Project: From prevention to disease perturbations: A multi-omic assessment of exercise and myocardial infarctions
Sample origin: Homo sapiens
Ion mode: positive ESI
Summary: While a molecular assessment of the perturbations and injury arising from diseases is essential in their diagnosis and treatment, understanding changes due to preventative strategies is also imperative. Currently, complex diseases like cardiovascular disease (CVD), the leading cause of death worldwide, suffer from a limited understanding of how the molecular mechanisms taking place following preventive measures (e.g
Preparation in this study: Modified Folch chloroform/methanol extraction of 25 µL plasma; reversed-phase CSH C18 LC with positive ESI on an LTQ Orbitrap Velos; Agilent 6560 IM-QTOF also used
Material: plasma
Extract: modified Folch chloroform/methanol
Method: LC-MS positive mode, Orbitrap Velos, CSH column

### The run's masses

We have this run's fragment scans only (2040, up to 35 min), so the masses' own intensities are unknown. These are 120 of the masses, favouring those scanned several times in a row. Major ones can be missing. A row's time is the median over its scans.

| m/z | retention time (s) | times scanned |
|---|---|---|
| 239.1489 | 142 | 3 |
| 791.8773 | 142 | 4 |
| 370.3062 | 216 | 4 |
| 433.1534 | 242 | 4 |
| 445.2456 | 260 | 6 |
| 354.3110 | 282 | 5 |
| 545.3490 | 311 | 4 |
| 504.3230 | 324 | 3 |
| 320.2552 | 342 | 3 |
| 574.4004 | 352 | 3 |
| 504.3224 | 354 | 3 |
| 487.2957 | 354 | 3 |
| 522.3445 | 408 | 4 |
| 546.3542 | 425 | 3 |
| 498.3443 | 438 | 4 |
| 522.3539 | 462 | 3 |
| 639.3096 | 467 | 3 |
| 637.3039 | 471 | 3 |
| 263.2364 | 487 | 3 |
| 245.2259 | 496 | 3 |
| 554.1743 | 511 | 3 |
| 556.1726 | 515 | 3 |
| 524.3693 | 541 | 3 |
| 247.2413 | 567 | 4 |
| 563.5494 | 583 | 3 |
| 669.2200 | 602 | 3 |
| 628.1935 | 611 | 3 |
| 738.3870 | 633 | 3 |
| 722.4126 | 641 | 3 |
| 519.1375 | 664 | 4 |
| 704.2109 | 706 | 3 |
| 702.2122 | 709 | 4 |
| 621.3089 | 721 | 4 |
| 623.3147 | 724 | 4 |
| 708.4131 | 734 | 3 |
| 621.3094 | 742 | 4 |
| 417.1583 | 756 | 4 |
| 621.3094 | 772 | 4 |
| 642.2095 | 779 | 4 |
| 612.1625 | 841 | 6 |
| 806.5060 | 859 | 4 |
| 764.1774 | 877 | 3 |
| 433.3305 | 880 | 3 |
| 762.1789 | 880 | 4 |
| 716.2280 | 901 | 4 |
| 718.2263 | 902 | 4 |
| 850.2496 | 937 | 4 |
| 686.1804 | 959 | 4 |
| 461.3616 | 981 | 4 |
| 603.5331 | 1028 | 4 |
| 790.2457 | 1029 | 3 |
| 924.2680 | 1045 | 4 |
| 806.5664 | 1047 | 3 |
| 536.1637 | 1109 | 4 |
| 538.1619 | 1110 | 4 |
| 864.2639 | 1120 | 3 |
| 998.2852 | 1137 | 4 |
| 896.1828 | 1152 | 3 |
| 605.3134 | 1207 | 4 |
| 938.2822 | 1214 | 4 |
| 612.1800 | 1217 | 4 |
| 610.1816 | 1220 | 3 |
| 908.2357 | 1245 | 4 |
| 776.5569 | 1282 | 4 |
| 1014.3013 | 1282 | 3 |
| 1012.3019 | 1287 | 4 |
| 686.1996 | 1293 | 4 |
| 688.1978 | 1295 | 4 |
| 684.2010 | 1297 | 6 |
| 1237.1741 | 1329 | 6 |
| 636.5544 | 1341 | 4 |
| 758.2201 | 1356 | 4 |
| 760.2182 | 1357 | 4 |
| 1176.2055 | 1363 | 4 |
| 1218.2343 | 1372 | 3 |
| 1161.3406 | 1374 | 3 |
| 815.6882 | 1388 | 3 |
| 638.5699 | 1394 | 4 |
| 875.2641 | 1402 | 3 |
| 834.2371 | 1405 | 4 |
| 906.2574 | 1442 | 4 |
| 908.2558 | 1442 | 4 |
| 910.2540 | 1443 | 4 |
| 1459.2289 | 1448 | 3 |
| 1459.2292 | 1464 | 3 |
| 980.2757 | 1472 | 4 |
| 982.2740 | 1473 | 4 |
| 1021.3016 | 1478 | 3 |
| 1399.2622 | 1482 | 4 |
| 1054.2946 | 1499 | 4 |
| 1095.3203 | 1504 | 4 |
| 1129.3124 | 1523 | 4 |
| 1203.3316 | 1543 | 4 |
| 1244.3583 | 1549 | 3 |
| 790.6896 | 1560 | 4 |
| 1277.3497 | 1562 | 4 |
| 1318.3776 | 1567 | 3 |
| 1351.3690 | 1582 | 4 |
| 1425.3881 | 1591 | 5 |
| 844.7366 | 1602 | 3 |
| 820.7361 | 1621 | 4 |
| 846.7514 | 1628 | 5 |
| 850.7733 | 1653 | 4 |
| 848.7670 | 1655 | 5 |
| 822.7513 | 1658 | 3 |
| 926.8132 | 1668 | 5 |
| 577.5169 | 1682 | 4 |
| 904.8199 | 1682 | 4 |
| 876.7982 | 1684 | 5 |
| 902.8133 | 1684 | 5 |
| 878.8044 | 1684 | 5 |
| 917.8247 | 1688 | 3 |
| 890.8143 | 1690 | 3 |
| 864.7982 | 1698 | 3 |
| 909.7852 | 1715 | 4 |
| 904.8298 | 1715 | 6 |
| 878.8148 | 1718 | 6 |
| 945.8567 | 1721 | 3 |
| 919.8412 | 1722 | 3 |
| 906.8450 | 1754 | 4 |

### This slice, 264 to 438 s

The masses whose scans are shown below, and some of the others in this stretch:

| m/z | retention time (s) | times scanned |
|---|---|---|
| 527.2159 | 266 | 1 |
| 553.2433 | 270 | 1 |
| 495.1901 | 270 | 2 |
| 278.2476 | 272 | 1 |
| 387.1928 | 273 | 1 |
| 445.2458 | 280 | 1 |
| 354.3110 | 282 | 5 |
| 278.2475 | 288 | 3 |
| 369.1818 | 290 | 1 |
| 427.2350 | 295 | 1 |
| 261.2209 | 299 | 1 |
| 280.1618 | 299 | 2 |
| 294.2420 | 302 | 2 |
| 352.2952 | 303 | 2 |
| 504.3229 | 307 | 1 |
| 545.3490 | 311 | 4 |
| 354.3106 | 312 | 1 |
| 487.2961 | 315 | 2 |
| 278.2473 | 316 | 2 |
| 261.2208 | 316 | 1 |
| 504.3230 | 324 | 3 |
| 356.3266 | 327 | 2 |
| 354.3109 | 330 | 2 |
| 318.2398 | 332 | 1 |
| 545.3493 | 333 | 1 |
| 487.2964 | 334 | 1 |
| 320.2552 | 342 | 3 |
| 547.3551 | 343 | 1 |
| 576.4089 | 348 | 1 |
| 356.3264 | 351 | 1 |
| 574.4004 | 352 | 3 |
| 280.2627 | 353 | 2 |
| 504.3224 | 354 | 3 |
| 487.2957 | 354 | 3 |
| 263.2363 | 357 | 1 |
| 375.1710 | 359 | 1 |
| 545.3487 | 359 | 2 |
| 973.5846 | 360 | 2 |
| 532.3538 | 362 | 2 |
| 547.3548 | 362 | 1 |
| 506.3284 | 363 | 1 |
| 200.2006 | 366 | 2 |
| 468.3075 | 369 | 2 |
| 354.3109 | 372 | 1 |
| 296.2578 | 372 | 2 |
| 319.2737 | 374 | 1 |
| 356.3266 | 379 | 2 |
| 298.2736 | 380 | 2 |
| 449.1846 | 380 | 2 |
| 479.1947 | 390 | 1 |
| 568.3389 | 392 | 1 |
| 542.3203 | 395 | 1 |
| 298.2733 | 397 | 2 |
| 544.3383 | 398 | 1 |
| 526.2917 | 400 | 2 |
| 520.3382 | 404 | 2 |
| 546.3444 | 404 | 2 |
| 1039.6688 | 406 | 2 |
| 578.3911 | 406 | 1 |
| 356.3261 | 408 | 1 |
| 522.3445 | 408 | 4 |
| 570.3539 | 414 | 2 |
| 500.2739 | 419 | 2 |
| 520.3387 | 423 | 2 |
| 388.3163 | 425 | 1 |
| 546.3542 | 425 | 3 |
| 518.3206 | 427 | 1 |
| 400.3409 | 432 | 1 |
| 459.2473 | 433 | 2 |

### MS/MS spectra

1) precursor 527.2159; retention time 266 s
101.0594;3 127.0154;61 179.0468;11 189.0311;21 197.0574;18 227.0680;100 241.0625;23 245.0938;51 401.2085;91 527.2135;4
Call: Fragment formulas: 401.2085 C20H34O6P+, 227.0680 C7H16O6P+. Ion C22H41O10P2+, likely [M+H]+ of C22H40O10P2; structure open.
Structure candidates for C22H40O10P2 [M+H]+, most likely first: COP(=O)(OC)OCC(CO)(CO)COP(=O)(OC)Oc1ccc(C(C)(C)C)cc1C(C)(C)C (in silico), p=14%; other, p=86%

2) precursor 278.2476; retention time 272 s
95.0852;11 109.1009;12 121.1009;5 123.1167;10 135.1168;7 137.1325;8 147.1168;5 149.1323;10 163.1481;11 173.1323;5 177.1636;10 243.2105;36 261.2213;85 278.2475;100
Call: Fragment formulas: 261.2213 C18H29O+, 243.2105 C18H27+. Composition C18H32NO+; not identified further.

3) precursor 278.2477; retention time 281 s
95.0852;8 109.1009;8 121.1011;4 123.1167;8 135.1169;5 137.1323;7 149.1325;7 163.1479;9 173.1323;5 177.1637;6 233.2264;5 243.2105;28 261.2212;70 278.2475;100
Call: Fragment formulas: 261.2212 C18H29O+, 243.2105 C18H27+, 163.1479 C12H19+, 95.0852 C7H11+. Composition C18H32NO+; not identified further.

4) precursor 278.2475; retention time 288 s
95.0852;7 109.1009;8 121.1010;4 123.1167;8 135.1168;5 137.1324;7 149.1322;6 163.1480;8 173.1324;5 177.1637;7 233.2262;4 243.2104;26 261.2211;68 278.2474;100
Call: Peaks explained: 261.2211 C18H29O+, 243.2104 C18H27+, 163.1480 C12H19+. Composition C18H32NO+; not identified further.

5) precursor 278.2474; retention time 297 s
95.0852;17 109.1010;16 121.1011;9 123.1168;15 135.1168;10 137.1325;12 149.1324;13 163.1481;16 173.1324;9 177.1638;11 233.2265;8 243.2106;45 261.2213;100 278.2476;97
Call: Fragment formulas: 261.2213 C18H29O+, 243.2106 C18H27+, 163.1481 C12H19+, 95.0852 C7H11+. Composition C18H32NO+; not identified further.

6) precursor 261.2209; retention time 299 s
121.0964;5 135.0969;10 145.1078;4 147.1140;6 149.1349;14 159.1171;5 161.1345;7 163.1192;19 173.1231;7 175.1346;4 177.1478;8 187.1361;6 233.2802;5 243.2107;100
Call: Assigned ions: 243.2107 C18H27+, 159.1171 C12H15+. Ion C18H29O+, likely [M+H]+ of C18H28O; structure open.

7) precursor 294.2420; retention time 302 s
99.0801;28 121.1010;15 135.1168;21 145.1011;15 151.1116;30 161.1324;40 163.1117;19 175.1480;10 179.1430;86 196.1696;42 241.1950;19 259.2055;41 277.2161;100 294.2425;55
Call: Assigned ions: 277.2161 C18H29O2+, 196.1696 C12H22NO+, 179.1430 C12H19O+. Composition C18H32NO2+; not identified further.

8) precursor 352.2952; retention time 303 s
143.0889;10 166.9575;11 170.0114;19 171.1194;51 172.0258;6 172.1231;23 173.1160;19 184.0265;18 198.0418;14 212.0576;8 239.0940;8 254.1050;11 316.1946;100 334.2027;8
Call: Composition C20H38N3O2+; not identified further. This scan alone may not settle the call.

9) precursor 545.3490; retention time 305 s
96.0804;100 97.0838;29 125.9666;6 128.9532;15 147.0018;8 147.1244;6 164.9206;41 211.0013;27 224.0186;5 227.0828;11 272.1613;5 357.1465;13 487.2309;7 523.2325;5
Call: Small ions: 147.1244 C5H15N4O+, 96.0804 C6H10N+.

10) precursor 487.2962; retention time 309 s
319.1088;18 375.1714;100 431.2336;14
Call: Precursor loses C4H8 to 431.2336. Peaks explained: 431.2336 C25H36O4P+, 375.1714 C21H28O4P+, 319.1088 C17H20O4P+. [M+H]+ of C29H43O4P; best candidate, uncertain: CC(C)(C)c1cc2c(c(C(C)(C)C)c1)OP(=O)(O)Oc1c(cc(C(C)(C)C)cc1C(C)(C)C)C2. Class: Organic phosphoric acids and derivatives.
Structure candidates for C29H43O4P [M+H]+, most likely first: CC(C)(C)c1cc2c(c(C(C)(C)C)c1)OP(=O)(O)Oc1c(cc(C(C)(C)C)cc1C(C)(C)C)C2, p=54%; CC(C)(C)c1ccc2c(C(C)(C)C)c1Cc1c(C(C)(C)C)ccc(c1C(C)(C)C)OP(=O)(O)O2, p=4%; COP1(=O)Oc2c(cc(C(C)(C)C)cc2C(C)(C)C)-c2cc(C(C)(C)C)cc(C(C)(C)C)c2O1, p=4%; CC(C)(C)c1cc2c(c(C(C)(C)C)c1)Cc1c(cc(C(C)(C)C)cc1C(C)(C)C)OP(=O)(O)O2, p=4%; other, p=34%

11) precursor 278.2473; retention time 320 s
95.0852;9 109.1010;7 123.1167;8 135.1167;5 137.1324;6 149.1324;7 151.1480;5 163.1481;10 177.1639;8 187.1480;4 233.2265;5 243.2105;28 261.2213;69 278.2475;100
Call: Assigned ions: 261.2213 C18H29O+, 243.2105 C18H27+, 177.1639 C13H21+, 163.1481 C12H19+, 123.1167 C9H15+, 95.0852 C7H11+. Composition C18H32NO+; not identified further.

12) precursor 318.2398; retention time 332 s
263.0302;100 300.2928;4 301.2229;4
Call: Ion formula probably C18H33NNaO2+. Another ion of the same compound would help confirm this. Some main peaks are unassigned, so the spectrum may be mixed.

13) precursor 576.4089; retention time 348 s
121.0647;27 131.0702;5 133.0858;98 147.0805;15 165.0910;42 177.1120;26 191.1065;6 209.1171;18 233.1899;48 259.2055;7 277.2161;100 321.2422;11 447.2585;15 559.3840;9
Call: Assigned ions: 277.2161 C18H29O2+, 233.1899 C16H25O+, 177.1120 C8H17O4+, 165.0910 C10H13O2+, 133.0858 C6H13O3+, 121.0647 C8H9O+. [M+NH4]+ of C30H54O9; best candidate, uncertain: Anapoe-X-114, CC(C)(C)CC(C)(C)c1ccc(OCCOCCOCCOCCOCCOCCOCCOCCO)cc1. Class: Benzene and substituted derivatives.
Structure candidates for C30H54O9 [M+NH4]+, most likely first: Anapoe-X-114, CC(C)(C)CC(C)(C)c1ccc(OCCOCCOCCOCCOCCOCCOCCOCCO)cc1, p=61%; other, p=39%

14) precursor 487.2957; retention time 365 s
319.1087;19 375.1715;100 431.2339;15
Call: Precursor loses C4H8 to 431.2339. Fragments: 431.2339 C25H36O4P+, 375.1715 C21H28O4P+, 319.1087 C17H20O4P+. [M+H]+ of C29H43O4P; best candidate, uncertain: CC(C)(C)c1cc2c(c(C(C)(C)C)c1)OP(=O)(O)Oc1c(cc(C(C)(C)C)cc1C(C)(C)C)C2. Class: Organic phosphoric acids and derivatives.
Structure candidates for C29H43O4P [M+H]+, most likely first: CC(C)(C)c1cc2c(c(C(C)(C)C)c1)OP(=O)(O)Oc1c(cc(C(C)(C)C)cc1C(C)(C)C)C2, p=54%; CC(C)(C)c1ccc2c(C(C)(C)C)c1Cc1c(C(C)(C)C)ccc(c1C(C)(C)C)OP(=O)(O)O2, p=4%; COP1(=O)Oc2c(cc(C(C)(C)C)cc2C(C)(C)C)-c2cc(C(C)(C)C)cc(C(C)(C)C)c2O1, p=4%; CC(C)(C)c1cc2c(c(C(C)(C)C)c1)Cc1c(cc(C(C)(C)C)cc1C(C)(C)C)OP(=O)(O)O2, p=4%; other, p=34%

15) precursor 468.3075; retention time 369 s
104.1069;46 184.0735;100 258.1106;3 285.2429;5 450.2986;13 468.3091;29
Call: Fragments are those of a lysophosphatidylcholine. Mass fits LPC 14:0, C22H46NO7P, as [M+H]+.

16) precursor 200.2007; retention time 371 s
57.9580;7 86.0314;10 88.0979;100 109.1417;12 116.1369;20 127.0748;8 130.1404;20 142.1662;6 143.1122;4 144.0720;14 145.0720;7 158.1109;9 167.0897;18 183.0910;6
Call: Ion formula probably C12H26NO+. This scan alone may not settle the call. Some main peaks are unassigned, so the spectrum may be mixed.

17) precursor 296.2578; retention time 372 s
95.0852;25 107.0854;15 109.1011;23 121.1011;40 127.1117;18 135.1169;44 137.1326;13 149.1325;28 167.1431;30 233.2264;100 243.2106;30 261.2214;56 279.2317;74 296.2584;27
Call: Peaks explained: 279.2317 C18H31O2+, 261.2214 C18H29O+, 233.2264 C17H29+. Composition C18H34NO2+; not identified further.

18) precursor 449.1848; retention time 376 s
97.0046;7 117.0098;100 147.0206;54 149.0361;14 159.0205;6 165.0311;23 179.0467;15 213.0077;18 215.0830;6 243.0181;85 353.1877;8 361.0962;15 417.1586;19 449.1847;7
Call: Precursor loses CH4O to 417.1586. Assigned ions: 417.1586 C19H31O6P2+, 243.0181 C6H13O6P2+, 165.0311 C5H10O4P+, 147.0206 C5H8O3P+. Ion formula probably C20H35O7P2+.

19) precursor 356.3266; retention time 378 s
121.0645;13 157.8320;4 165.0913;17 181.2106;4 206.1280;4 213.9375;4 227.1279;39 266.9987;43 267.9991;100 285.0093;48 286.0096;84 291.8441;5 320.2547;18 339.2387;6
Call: Small ions: 121.0645 C8H9O+.

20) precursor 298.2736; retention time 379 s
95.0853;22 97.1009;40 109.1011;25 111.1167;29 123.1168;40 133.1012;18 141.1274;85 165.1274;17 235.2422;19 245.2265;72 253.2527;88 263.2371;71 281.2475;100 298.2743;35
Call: Composition C18H36NO2+; not identified further.

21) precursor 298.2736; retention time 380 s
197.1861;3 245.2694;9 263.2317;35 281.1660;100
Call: Ion formula probably C18H36NO2+. Some main peaks are unassigned, so the spectrum may be mixed.

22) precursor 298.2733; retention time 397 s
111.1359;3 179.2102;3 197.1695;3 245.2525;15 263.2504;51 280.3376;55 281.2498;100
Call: Composition C18H36NO2+; not identified further. Some main peaks are unassigned, so the spectrum may be mixed.

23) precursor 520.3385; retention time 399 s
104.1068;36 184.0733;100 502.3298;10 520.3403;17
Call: Fragment formulas: 184.0733 C5H15NO4P+, 104.1068 C5H14NO+. LPC 18:2, C26H50NO7P, [M+H]+; lysophosphatidylcholine by its class-specific fragments.

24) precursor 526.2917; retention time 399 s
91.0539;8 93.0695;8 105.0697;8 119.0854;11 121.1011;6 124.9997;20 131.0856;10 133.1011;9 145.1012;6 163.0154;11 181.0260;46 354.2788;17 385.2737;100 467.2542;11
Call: Assigned ions: 467.2542 C25H40O6P+, 385.2737 C25H37O3+, 354.2788 C24H36NO+, 181.0260 C5H10O5P+, 163.0154 C5H8O4P+, 119.0854 C9H11+. Lipid: LPE 22:6 (C27H44NO7P, [M+H]+). Double-bond position and branching are not determined.

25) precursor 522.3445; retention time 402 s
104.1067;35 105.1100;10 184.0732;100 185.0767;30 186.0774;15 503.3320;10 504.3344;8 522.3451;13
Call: Likely the lipid LPC 18:2 (C26H50NO7P, [M+H]+). What was isolated is the M+2 isotope of that ion.

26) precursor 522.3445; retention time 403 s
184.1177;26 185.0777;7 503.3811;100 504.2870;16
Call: Composition C26H51NO7P+; not identified further. What was isolated is the M+2 isotope of that ion.

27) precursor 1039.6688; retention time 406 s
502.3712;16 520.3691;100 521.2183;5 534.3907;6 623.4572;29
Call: Elutes with scan 23, and together they fit one molecule, C26H50NO7P, as [M+H]+ there and [2M+H]+ here. So this ion is probably C52H101N2O14P2+.

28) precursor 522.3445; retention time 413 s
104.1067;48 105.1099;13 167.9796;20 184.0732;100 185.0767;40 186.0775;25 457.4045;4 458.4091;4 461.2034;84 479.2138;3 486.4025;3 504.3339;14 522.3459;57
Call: Precursor loses H2O to 504.3339. Small ions: 104.1067 C5H14NO+.

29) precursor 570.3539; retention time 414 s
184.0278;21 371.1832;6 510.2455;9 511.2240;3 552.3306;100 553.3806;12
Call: Composition C30H53NO7P+; not identified further. This scan alone may not settle the call. Some main peaks are unassigned, so the spectrum may be mixed.

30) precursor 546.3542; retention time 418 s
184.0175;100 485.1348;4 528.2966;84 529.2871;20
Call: Ion formula probably C28H53NO7P+. This scan alone may not settle the call. Some main peaks are unassigned, so the spectrum may be mixed.

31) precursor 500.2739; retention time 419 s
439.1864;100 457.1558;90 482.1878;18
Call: Composition C23H44NNaO7P+; not identified further. This scan alone may not settle the call. Some main peaks are unassigned, so the spectrum may be mixed.

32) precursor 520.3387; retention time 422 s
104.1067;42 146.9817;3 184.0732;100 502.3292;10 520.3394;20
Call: Precursor loses H2O to 502.3292. Assigned ions: 502.3292 C26H49NO6P+, 184.0732 C5H15NO4P+, 104.1067 C5H14NO+. Ion C26H51NO7P+, likely [M+H]+ of C26H50NO7P; structure open. Class: Glycerophospholipids.

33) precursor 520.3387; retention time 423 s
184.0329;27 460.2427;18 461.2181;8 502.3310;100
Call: Composition C26H51NO7P+; not identified further. This scan alone may not settle the call.

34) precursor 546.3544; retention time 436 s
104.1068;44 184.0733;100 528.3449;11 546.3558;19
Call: Fragment formulas: 528.3449 C28H51NO6P+, 184.0733 C5H15NO4P+, 104.1068 C5H14NO+. [M+H]+ of LPC 20:3, C28H52NO7P (rule-based lipid annotation).

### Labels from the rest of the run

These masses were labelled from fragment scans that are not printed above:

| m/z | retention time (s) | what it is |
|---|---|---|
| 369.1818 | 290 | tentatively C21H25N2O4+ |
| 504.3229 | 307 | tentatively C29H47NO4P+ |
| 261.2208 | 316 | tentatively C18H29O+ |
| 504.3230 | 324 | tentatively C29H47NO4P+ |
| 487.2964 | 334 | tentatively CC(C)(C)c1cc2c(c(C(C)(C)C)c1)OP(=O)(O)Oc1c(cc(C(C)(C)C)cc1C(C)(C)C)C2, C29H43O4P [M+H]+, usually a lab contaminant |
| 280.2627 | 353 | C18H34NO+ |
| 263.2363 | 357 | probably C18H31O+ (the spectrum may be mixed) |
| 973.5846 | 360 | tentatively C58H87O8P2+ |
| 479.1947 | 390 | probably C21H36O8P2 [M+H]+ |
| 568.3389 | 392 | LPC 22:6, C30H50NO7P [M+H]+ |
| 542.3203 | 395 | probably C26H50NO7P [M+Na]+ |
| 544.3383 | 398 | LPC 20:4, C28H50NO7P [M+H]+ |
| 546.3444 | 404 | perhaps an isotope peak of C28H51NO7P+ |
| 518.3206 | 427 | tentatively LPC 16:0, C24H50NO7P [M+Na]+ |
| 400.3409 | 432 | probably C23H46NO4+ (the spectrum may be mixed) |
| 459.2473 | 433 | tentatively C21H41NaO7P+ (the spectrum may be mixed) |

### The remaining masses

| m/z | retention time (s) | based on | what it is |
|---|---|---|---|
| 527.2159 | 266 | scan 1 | probably C22H40O10P2 [M+H]+ |
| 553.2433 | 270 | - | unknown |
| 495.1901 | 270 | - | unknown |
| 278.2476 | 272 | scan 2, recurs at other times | C18H32NO+ (perhaps background, or a peak's tail) |
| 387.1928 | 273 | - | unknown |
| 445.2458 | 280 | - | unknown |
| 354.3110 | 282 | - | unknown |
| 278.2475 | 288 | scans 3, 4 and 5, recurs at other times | C18H32NO+ (perhaps background, or a peak's tail) |
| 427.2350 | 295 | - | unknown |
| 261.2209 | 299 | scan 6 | probably C18H28O [M+H]+ |
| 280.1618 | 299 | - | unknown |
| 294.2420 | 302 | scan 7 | C18H32NO2+ |
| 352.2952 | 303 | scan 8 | probably C20H38N3O2+ |
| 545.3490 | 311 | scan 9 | unknown |
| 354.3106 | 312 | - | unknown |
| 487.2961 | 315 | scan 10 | tentatively CC(C)(C)c1cc2c(c(C(C)(C)C)c1)OP(=O)(O)Oc1c(cc(C(C)(C)C)cc1C(C)(C)C)C2, C29H43O4P [M+H]+, usually a lab contaminant |
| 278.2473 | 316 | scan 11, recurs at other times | C18H32NO+ (perhaps background, or a peak's tail) |
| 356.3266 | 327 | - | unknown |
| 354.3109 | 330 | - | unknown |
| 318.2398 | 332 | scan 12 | tentatively C18H33NNaO2+ (the spectrum may be mixed) |
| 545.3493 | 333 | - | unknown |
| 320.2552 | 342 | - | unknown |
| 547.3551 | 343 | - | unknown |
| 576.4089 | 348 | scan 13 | tentatively Anapoe-X-114, C30H54O9 [M+NH4]+, usually a lab contaminant |
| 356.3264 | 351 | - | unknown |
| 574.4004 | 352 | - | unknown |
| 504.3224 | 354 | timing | probably [M+NH4]+ of the molecule that gives 487.2957 (C29H43O4P), usually a lab contaminant |
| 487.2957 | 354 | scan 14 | tentatively CC(C)(C)c1cc2c(c(C(C)(C)C)c1)OP(=O)(O)Oc1c(cc(C(C)(C)C)cc1C(C)(C)C)C2, C29H43O4P [M+H]+, usually a lab contaminant |
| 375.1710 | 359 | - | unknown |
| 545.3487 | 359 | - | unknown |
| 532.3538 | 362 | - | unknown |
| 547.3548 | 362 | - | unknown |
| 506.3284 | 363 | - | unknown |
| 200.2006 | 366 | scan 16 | tentatively C12H26NO+ (the spectrum may be mixed) |
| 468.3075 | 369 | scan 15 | LPC 14:0, C22H46NO7P [M+H]+ |
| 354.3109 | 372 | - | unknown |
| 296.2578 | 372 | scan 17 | C18H34NO2+ |
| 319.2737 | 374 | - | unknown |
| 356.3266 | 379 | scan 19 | unknown |
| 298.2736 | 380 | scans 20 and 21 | C18H36NO2+ |
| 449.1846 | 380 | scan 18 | tentatively C20H35O7P2+ |
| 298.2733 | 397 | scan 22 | probably C18H36NO2+ (the spectrum may be mixed) |
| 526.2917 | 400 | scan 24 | LPE 22:6, C27H44NO7P [M+H]+ |
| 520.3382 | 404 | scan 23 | LPC 18:2, C26H50NO7P [M+H]+ |
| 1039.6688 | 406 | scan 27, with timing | probably [2M+H]+ of the molecule that gives 520.3382 (LPC 18:2) |
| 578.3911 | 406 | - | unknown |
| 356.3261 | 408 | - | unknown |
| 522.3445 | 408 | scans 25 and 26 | perhaps an isotope peak of C26H51NO7P+ |
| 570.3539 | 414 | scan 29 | probably C30H53NO7P+ (the spectrum may be mixed) |
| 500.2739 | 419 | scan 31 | probably C23H44NNaO7P+ (the spectrum may be mixed) |
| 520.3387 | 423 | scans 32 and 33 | probably C26H50NO7P [M+H]+ |
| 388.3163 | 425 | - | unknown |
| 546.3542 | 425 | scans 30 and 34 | LPC 20:3, C28H52NO7P [M+H]+ |

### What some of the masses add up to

- At 354 s, 2 masses probably come from one molecule, tentatively CC(C)(C)c1cc2c(c(C(C)(C)C)c1)OP(=O)(O)Oc1c(cc(C(C)(C)C)cc1C(C)(C)C)C2 (C29H43O4P), usually a lab contaminant: 487.2957 [M+H]+ and 504.3224 [M+NH4]+.
- At 404 s, 2 masses probably come from one molecule, LPC 18:2 (C26H50NO7P): 520.3382 [M+H]+ and 1039.6688 [2M+H]+.